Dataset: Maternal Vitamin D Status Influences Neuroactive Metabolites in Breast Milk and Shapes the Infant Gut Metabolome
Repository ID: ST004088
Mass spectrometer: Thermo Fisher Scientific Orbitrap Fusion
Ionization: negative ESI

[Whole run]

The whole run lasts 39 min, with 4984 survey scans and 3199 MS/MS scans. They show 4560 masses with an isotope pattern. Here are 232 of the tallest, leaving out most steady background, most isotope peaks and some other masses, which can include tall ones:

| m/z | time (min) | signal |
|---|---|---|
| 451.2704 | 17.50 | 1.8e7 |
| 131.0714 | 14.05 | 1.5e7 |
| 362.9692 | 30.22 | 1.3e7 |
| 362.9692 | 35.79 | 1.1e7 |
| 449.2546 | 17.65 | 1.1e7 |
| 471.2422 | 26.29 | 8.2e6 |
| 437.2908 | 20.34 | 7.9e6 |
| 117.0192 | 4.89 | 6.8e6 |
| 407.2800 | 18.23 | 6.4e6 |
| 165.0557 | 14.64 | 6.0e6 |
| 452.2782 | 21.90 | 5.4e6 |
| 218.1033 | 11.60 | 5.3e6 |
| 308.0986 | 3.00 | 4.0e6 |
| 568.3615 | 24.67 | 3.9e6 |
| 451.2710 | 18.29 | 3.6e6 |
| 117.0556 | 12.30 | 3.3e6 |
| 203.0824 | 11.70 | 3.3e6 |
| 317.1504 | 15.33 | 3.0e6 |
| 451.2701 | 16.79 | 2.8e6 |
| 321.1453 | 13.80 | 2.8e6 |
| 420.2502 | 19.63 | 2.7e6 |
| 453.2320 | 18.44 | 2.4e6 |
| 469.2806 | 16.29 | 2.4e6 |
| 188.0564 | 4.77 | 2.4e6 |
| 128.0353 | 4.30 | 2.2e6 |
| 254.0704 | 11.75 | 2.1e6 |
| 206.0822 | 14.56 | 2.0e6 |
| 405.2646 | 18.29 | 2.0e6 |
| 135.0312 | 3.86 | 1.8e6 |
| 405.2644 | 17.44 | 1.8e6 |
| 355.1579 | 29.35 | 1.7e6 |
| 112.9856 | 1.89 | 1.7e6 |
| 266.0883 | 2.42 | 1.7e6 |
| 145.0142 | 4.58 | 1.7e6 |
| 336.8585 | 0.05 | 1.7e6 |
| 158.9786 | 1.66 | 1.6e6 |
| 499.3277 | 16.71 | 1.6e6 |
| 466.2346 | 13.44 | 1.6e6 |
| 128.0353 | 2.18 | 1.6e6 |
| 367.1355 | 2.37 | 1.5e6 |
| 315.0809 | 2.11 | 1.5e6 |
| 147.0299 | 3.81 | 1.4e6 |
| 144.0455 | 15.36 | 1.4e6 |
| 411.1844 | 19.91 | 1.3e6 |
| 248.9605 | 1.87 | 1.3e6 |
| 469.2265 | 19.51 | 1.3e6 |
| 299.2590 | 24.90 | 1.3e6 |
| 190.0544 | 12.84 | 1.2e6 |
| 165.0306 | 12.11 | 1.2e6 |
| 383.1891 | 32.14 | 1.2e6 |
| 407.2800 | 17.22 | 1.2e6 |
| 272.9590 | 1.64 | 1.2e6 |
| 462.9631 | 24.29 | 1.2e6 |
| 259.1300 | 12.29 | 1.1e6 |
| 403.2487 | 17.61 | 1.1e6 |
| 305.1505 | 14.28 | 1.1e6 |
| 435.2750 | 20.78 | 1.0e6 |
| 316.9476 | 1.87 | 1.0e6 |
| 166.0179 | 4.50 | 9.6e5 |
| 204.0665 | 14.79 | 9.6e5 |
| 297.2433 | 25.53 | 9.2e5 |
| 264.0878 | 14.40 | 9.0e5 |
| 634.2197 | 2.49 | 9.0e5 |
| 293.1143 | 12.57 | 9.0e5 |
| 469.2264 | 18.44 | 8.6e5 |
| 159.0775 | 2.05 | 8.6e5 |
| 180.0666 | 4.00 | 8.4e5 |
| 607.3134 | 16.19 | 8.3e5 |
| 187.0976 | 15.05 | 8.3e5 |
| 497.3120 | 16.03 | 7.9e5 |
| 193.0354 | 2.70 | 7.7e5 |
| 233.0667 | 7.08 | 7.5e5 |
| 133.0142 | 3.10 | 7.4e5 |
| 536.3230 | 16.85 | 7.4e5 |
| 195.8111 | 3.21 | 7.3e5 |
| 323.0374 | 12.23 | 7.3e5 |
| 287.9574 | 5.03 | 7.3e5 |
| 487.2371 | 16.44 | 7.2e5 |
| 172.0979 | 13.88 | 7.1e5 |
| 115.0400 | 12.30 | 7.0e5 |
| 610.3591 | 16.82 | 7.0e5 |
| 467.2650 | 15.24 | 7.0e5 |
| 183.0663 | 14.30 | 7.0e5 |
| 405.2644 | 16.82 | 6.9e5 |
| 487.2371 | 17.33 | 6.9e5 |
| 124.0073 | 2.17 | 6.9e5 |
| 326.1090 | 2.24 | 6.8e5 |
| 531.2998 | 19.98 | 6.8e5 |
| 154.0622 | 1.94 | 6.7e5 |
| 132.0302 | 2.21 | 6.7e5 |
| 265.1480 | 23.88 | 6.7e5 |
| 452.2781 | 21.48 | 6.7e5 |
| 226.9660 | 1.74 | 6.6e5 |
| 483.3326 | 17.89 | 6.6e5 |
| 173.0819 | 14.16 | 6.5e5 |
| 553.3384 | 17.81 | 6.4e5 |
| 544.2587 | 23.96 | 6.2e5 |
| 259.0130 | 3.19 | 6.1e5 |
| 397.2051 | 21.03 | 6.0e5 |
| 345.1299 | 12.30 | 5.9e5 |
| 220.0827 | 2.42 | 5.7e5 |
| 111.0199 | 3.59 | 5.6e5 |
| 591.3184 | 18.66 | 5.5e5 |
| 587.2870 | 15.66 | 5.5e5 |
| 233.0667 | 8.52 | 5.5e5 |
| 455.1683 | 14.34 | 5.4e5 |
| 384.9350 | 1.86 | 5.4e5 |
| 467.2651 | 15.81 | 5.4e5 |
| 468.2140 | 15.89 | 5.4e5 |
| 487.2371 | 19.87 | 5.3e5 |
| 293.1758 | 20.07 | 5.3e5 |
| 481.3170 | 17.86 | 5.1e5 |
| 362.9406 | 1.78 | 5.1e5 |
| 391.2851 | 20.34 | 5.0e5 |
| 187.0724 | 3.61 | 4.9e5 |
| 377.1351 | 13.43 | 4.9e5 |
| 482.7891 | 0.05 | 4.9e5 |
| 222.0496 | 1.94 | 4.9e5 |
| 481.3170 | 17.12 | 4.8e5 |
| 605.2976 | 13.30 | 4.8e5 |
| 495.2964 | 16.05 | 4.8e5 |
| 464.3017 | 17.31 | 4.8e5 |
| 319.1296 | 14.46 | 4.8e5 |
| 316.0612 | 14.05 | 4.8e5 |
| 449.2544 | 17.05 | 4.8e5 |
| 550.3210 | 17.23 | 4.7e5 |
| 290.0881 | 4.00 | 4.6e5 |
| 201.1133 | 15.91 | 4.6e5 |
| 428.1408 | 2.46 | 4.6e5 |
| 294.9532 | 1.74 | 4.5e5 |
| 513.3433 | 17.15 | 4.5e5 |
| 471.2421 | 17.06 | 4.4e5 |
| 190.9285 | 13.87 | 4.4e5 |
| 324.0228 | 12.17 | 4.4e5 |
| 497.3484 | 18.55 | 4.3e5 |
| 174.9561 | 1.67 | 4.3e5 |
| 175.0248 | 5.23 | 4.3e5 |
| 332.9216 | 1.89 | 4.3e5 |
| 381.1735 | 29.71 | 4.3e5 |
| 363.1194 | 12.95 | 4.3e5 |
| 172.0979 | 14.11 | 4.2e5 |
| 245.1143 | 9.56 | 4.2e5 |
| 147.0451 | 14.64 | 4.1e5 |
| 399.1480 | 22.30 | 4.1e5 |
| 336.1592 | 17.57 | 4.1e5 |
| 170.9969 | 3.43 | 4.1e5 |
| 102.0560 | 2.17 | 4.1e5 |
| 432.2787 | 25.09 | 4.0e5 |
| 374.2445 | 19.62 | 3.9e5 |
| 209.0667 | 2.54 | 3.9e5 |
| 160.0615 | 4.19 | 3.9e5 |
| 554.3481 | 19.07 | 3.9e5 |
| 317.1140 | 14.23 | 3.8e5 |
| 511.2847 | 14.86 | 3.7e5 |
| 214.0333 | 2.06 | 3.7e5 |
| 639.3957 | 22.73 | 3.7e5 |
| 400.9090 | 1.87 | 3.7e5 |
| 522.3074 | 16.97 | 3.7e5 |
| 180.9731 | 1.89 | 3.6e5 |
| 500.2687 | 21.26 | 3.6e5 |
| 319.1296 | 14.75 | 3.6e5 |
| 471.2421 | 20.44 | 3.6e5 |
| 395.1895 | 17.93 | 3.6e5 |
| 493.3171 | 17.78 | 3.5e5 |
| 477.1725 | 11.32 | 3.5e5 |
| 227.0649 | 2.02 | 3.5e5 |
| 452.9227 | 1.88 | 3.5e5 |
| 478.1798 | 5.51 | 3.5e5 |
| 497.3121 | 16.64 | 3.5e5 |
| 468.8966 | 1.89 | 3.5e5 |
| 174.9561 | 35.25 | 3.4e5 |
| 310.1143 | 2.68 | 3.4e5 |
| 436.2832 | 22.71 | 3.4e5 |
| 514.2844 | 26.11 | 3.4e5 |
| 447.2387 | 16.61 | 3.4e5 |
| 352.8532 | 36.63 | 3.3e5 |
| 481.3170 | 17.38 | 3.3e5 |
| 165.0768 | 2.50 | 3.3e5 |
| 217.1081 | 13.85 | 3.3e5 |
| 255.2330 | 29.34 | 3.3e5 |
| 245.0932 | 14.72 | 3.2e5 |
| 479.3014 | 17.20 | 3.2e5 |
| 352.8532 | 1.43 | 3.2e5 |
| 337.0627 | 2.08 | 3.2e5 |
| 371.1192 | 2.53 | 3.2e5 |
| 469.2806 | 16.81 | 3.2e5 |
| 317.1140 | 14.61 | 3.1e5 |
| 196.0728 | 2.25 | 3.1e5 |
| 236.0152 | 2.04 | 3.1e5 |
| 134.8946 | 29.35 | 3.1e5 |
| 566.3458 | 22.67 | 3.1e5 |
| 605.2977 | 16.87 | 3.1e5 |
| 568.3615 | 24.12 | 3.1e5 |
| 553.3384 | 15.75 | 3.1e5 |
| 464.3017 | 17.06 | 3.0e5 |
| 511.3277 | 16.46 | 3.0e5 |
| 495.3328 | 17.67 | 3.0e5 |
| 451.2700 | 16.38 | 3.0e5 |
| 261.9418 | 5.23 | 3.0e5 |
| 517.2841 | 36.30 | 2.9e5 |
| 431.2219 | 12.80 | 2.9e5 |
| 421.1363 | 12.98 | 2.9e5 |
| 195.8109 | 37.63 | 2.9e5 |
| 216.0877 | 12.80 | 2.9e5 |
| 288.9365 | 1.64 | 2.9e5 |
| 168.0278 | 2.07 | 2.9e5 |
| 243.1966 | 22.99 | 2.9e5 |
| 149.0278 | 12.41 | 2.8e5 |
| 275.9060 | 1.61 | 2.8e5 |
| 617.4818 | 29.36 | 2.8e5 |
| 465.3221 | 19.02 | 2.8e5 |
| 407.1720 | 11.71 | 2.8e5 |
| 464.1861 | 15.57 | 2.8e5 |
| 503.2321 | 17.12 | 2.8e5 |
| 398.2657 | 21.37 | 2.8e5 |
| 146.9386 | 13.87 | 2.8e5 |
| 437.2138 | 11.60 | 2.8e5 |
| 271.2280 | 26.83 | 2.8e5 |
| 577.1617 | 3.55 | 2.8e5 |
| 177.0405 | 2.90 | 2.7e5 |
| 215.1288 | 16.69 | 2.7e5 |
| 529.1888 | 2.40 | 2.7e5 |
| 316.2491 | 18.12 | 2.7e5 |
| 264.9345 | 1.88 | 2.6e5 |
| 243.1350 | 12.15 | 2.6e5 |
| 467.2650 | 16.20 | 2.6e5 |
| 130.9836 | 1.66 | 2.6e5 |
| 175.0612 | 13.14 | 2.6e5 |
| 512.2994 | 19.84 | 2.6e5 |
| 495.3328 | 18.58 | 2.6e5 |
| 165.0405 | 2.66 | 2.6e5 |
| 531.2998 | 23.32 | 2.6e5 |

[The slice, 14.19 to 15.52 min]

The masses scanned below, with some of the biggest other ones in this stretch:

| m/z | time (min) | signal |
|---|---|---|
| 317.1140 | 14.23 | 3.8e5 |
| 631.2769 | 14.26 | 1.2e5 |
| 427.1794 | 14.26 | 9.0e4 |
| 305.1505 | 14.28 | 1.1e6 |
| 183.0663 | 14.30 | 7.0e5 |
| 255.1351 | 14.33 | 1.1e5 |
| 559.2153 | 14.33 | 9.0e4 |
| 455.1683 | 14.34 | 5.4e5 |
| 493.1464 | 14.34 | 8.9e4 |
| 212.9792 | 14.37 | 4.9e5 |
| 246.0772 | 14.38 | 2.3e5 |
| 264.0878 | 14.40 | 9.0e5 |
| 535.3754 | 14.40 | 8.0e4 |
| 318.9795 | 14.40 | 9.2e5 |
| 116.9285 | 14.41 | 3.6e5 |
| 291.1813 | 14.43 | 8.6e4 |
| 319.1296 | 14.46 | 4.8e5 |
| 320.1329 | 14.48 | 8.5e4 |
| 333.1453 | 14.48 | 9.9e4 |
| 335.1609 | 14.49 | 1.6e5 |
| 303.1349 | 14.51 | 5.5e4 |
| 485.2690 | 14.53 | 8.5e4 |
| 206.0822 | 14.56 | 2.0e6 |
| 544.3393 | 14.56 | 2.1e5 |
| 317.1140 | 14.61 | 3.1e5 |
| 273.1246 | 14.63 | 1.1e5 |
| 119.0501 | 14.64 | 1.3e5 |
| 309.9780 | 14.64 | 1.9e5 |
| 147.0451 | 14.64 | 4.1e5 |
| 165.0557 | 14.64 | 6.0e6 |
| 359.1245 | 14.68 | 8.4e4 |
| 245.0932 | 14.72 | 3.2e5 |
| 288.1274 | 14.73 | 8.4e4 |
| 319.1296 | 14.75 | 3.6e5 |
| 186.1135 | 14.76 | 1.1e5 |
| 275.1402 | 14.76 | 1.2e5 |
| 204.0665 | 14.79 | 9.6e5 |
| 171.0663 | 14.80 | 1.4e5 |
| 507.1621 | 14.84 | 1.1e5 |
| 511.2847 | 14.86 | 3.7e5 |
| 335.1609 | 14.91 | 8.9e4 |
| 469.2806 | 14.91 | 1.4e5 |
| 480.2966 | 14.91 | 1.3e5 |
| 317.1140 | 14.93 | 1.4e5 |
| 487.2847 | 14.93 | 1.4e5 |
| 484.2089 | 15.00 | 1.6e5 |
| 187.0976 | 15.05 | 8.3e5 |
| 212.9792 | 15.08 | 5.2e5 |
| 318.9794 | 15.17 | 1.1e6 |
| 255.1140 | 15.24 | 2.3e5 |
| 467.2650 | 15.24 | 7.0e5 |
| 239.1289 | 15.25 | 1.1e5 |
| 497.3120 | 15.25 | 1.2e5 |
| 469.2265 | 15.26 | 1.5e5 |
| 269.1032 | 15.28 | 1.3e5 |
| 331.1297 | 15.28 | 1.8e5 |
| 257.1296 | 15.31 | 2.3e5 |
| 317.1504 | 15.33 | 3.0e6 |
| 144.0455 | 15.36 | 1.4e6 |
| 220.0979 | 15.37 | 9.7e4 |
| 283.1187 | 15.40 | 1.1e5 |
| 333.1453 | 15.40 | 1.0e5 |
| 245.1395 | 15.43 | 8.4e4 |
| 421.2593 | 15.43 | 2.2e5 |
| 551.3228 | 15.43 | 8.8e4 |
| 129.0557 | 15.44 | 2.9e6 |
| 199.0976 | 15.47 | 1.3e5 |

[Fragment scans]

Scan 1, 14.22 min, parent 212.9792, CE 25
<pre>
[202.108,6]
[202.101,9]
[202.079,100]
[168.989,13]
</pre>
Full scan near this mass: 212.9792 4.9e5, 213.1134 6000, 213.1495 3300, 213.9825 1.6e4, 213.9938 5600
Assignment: Ion formula C4F7O2-; adduct and structure open. Some main peaks are unassigned, so the spectrum may be mixed.

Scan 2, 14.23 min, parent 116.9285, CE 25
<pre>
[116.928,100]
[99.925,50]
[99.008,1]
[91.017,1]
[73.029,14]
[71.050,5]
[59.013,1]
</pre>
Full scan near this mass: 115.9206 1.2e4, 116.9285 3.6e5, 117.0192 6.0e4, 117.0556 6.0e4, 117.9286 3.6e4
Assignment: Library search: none. No formula scored well.

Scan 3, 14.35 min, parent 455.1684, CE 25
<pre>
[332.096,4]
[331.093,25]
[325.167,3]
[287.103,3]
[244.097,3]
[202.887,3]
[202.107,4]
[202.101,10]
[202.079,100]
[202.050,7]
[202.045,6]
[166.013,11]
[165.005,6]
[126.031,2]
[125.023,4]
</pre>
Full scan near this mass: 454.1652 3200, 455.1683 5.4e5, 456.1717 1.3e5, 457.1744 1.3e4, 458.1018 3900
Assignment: Formula C21H24N6O6 ([M-H]-), rings plus double bonds: 13. No structure assigned.

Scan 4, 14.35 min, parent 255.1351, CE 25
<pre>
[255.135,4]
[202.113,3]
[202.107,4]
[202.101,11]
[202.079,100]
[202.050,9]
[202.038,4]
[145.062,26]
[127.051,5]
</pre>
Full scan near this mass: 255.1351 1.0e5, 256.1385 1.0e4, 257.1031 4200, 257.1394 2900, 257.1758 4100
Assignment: Ion formula probably C12H19N2O4-. This spectrum alone may not be enough to confirm it. Some main peaks are unassigned, so the spectrum may be mixed.

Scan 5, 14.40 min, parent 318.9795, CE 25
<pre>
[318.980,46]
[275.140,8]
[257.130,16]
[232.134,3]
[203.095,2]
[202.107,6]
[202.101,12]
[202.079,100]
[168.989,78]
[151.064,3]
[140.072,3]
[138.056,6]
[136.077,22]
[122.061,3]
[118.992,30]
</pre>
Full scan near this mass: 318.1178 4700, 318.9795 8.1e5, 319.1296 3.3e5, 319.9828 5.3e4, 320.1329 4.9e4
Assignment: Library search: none. No formula scored well.

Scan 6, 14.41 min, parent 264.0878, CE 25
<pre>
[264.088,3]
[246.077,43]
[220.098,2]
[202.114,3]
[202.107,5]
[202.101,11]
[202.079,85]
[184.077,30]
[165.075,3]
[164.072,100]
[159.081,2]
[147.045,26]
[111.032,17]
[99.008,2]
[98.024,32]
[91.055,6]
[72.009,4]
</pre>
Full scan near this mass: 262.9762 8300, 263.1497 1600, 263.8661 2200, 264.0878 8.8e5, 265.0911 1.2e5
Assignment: [M-H]- of C13H15NO5; best candidate, uncertain: N-succinyl-phenylalanine, O=C(O)CCC(=O)NC(Cc1ccccc1)C(=O)O. Likely class: Carboxylic acids and derivatives.
Possible structures for C13H15NO5 [M-H]- (probability):
- 0.51 N-succinyl-phenylalanine, O=C(O)CCC(=O)NC(Cc1ccccc1)C(=O)O
- 0.49 not listed

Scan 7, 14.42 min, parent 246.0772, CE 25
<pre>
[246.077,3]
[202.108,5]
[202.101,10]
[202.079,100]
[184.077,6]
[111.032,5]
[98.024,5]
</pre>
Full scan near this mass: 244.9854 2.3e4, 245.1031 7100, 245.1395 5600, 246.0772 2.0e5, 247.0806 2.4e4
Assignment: Comes out with scan 6, and the two masses fit one molecule, C13H15NO5, as [M-H]- there and [M-H-H2O]- here. The ion is then C13H12NO4-.

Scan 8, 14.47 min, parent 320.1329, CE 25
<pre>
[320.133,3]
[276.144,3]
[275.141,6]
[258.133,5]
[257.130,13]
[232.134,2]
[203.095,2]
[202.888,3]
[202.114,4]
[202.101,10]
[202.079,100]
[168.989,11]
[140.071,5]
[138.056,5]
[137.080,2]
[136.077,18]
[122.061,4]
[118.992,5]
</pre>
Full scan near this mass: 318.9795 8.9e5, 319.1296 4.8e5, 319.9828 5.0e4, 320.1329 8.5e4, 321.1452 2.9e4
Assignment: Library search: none. Formula candidates: C17H22NO3S-, score 0.17.

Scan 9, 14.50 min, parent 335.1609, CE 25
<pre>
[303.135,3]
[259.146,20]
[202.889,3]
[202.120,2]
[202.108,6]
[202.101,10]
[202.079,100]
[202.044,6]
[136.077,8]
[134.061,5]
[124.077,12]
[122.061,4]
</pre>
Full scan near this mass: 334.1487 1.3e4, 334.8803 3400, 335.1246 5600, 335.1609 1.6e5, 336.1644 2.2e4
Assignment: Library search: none. Formula candidates: C17H23N2O5-, score 0.71. Top candidate: [M-H]- of C17H24N2O5.

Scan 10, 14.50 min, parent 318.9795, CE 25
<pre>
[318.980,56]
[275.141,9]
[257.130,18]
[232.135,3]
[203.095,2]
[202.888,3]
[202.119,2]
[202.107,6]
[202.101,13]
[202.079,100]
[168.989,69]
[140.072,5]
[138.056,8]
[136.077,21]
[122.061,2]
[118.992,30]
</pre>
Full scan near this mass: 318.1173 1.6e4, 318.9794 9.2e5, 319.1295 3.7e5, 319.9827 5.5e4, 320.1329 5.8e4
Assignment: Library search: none. No formula scored well.

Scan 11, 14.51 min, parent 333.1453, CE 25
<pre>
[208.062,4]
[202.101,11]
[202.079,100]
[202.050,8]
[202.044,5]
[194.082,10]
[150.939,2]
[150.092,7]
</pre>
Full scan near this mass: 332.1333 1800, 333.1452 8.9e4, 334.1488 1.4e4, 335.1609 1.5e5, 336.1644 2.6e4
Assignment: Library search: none. Formula candidates: C17H21N2O5-, score 0.83. Top candidate: [M-H]- of C17H22N2O5.

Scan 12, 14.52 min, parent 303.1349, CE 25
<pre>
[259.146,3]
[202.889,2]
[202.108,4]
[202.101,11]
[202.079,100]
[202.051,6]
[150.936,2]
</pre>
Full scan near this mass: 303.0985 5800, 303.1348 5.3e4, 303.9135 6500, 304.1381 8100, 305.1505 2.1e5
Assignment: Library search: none. Formula candidates: C16H19N2O4-, score 0.64. Top candidate: [M-H]- of C16H20N2O4.

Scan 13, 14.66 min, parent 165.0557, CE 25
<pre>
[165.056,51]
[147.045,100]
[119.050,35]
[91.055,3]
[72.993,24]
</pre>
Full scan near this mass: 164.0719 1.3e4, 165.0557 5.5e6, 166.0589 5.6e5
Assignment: Ion formula C9H9O3-; adduct and structure open.

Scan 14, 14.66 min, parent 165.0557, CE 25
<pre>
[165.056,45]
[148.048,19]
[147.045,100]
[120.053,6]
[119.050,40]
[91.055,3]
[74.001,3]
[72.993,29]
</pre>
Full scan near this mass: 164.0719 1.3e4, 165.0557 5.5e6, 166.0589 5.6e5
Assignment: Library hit: 3-phenyllactic acid; C9H10O3; [M-H]-; O=C(O)C(O)Cc1ccccc1.

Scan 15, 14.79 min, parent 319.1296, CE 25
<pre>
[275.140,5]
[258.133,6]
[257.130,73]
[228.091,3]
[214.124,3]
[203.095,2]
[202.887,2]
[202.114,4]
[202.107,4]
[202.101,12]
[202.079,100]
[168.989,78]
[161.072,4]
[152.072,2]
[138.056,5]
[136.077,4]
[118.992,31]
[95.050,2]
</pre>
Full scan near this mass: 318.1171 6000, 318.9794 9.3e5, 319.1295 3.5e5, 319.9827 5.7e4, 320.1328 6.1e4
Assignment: Ion formula probably C16H19N2O5-. This spectrum alone may not be enough to confirm it. The spectrum may be mixed.

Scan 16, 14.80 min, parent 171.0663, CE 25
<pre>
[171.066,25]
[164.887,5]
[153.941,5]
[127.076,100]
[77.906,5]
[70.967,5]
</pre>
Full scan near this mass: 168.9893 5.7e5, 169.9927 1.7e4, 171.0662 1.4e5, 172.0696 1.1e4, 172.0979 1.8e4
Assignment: Likely formula C8H12O4 ([M-H]-, ion C8H11O4-).
Possible structures for C8H12O4 [M-H]- (probability):
- 0.30 1,4-Cyclohexanedicarboxylic acid, O=C(O)C1CCC(C(=O)O)CC1
- 0.70 not listed

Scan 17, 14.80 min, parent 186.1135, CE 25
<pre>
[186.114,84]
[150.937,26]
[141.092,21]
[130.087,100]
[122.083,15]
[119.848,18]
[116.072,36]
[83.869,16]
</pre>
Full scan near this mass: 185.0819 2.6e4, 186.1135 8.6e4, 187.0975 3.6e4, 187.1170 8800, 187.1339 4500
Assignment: Likely formula C9H17NO3 ([M-H]-, ion C9H16NO3-).

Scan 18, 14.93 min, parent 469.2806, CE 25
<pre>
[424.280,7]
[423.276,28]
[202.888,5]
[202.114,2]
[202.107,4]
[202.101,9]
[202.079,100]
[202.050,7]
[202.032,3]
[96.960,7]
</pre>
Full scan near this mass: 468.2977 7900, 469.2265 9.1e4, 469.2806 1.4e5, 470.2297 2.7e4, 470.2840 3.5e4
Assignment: Ion formula C25H41O8-; adduct and structure open.

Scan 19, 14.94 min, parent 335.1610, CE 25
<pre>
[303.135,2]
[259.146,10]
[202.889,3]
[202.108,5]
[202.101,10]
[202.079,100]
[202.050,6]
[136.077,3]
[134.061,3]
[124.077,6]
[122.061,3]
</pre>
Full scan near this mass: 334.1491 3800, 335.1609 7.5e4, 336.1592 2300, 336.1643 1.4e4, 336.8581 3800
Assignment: Level 4: C17H24N2O5 | [M-H]-.

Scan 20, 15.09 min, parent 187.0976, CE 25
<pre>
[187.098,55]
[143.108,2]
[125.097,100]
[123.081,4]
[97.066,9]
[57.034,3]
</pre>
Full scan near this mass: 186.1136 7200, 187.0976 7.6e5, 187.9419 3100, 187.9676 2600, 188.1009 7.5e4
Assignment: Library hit: Azelaic acid; C9H16O4; [M-H]-; O=C(O)CCCCCCCC(=O)O. Belongs to Lipids and lipid-like molecules > Fatty Acyls.

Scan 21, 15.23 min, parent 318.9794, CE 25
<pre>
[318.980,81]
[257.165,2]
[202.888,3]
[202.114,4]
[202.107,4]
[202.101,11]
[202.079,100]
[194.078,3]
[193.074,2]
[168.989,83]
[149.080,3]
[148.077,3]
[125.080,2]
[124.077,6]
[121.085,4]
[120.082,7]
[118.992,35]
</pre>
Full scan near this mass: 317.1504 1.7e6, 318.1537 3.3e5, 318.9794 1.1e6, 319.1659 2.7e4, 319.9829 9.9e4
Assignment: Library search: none. No formula scored well.

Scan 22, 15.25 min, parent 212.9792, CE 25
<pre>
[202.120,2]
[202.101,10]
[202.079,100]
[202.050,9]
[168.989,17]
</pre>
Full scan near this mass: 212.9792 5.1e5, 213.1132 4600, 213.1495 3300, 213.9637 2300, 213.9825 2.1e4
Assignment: Ion formula C4F7O2-; adduct and structure open. Some main peaks are unassigned, so the spectrum may be mixed.

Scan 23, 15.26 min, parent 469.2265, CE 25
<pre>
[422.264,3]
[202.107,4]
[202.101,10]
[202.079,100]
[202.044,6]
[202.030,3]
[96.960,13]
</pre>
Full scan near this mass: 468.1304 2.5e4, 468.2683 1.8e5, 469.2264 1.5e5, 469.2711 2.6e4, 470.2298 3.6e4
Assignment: Probably not a sample metabolite as such: magnesium adduct ion, MgC18H36N3O8Na-.

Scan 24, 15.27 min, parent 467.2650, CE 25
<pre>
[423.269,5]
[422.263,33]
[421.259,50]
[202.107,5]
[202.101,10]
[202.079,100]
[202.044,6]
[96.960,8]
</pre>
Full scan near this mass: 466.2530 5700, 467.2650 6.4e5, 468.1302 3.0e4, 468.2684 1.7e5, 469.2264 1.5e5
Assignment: Ion formula probably C25H39O8-.

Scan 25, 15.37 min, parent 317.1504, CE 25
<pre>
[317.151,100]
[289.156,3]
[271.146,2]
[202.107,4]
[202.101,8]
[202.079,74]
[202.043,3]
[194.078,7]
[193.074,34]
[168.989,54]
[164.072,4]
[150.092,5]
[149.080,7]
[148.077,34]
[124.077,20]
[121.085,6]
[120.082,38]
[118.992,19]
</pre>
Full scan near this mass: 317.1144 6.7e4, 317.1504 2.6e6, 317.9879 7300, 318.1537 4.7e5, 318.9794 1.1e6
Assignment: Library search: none. No formula scored well.

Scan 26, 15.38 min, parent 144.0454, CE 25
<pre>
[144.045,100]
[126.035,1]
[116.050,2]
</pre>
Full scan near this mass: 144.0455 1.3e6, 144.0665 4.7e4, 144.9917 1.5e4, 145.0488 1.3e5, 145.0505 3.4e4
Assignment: Likely formula C9H7NO ([M-H]-, ion C9H6NO-).
Possible structures for C9H7NO [M-H]- (probability):
- 0.32 Indole-3-carboxaldehyde, O=Cc1c[nH]c2ccccc12
- 0.68 not listed

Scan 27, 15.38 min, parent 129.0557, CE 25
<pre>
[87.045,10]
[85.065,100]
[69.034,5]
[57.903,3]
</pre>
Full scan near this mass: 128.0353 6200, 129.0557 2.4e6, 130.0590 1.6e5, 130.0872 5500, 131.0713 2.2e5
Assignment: Likely formula C6H10O3 ([M-H]-, ion C6H9O3-).

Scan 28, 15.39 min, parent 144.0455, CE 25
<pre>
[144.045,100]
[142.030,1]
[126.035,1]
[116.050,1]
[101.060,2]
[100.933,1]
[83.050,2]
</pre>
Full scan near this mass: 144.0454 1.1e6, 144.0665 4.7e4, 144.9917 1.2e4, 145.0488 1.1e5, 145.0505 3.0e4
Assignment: Likely formula C9H7NO ([M-H]-, ion C9H6NO-).

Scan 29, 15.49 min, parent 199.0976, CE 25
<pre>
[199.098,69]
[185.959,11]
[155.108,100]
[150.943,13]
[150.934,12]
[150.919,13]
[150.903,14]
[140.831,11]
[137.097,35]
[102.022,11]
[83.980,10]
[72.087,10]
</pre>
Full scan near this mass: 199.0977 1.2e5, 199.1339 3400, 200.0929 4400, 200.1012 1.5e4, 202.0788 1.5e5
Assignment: Likely formula C10H16O4 ([M-H]-, ion C10H15O4-).
Possible structures for C10H16O4 [M-H]- (probability):
- 0.20 2,7-dimethyloct-4-enedioic acid, CC(CC=CCC(C)C(=O)O)C(=O)O
- 0.80 not listed

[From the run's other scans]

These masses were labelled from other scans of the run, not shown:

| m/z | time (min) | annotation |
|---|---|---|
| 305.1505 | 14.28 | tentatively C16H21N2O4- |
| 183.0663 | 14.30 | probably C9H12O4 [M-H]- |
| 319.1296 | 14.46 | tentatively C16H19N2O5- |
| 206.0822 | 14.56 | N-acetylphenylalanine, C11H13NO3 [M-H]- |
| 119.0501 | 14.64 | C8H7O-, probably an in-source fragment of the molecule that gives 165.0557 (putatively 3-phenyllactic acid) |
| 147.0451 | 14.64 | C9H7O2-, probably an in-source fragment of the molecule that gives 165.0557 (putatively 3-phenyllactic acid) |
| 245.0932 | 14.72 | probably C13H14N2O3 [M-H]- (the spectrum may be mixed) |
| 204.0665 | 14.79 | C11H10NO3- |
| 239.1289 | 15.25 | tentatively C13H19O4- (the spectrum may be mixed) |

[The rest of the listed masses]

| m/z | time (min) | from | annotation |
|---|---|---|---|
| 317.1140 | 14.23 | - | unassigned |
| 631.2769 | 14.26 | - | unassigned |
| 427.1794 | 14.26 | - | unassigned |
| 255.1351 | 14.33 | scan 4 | tentatively C12H19N2O4- (the spectrum may be mixed) |
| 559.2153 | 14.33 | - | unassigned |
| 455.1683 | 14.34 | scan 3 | probably C21H24N6O6 [M-H]- |
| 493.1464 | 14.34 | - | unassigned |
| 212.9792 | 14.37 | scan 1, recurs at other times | probably C4F7O2- (the spectrum may be mixed) (perhaps background, or a peak's tail) |
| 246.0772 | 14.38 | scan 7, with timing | probably [M-H-H2O]- of the molecule that gives 264.0878 (tentatively N-succinyl-phenylalanine) |
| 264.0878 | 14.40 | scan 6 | tentatively N-succinyl-phenylalanine, C13H15NO5 [M-H]- |
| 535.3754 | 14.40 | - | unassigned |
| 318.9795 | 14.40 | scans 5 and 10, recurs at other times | unassigned (perhaps background, or a peak's tail) |
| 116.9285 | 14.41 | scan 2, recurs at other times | unassigned (perhaps background, or a peak's tail) |
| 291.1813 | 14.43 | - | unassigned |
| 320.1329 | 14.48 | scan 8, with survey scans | probably an isotope peak of 319.1296 |
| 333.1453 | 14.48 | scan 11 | unassigned |
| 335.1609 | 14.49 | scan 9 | unassigned |
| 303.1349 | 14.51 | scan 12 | unassigned |
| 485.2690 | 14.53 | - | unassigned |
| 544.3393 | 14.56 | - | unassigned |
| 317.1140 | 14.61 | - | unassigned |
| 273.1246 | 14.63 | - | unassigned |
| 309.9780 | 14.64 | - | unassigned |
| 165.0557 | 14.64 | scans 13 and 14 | putatively 3-phenyllactic acid, C9H10O3 [M-H]- |
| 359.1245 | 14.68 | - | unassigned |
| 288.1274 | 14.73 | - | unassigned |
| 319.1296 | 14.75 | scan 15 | tentatively C16H19N2O5- (the spectrum may be mixed) |
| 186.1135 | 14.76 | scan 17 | probably C9H17NO3 [M-H]- |
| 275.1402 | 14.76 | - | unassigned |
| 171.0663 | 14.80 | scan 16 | probably C8H12O4 [M-H]- |
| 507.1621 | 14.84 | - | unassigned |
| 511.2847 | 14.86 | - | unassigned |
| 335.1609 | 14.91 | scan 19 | probably C17H24N2O5 [M-H]- |
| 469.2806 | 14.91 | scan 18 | C25H41O8- |
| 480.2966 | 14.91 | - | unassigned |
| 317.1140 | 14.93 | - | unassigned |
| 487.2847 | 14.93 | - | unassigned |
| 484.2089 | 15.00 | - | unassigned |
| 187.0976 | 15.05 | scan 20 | putatively Azelaic acid, C9H16O4 [M-H]- |
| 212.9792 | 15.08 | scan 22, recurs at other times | probably C4F7O2- (the spectrum may be mixed) (perhaps background, or a peak's tail) |
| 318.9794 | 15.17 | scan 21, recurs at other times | unassigned (perhaps background, or a peak's tail) |
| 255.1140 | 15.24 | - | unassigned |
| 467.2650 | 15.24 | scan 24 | tentatively C25H39O8- |
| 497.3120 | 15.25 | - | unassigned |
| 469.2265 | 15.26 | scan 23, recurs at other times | probably a magnesium adduct ion (perhaps background, or a peak's tail) |
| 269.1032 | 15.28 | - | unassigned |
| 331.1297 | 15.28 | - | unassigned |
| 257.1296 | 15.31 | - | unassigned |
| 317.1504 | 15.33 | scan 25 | unassigned |
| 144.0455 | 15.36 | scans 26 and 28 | probably C9H7NO [M-H]- |
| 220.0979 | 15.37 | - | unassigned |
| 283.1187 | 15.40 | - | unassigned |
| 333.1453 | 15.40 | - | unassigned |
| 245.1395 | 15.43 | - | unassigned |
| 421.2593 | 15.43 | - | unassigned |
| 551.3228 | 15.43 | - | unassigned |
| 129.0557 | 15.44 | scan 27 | probably C6H10O3 [M-H]- |
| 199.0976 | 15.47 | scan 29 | probably C10H16O4 [M-H]- |

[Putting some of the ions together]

- At 14.40 min, 2 masses probably come from one molecule, tentatively N-succinyl-phenylalanine (C13H15NO5): 264.0878 [M-H]- and 246.0772 [M-H-H2O]-.
- At 14.64 min, 3 masses probably come from one molecule, putatively 3-phenyllactic acid (C9H10O3): 165.0557 [M-H]-, 119.0501 fragment and 147.0451 fragment.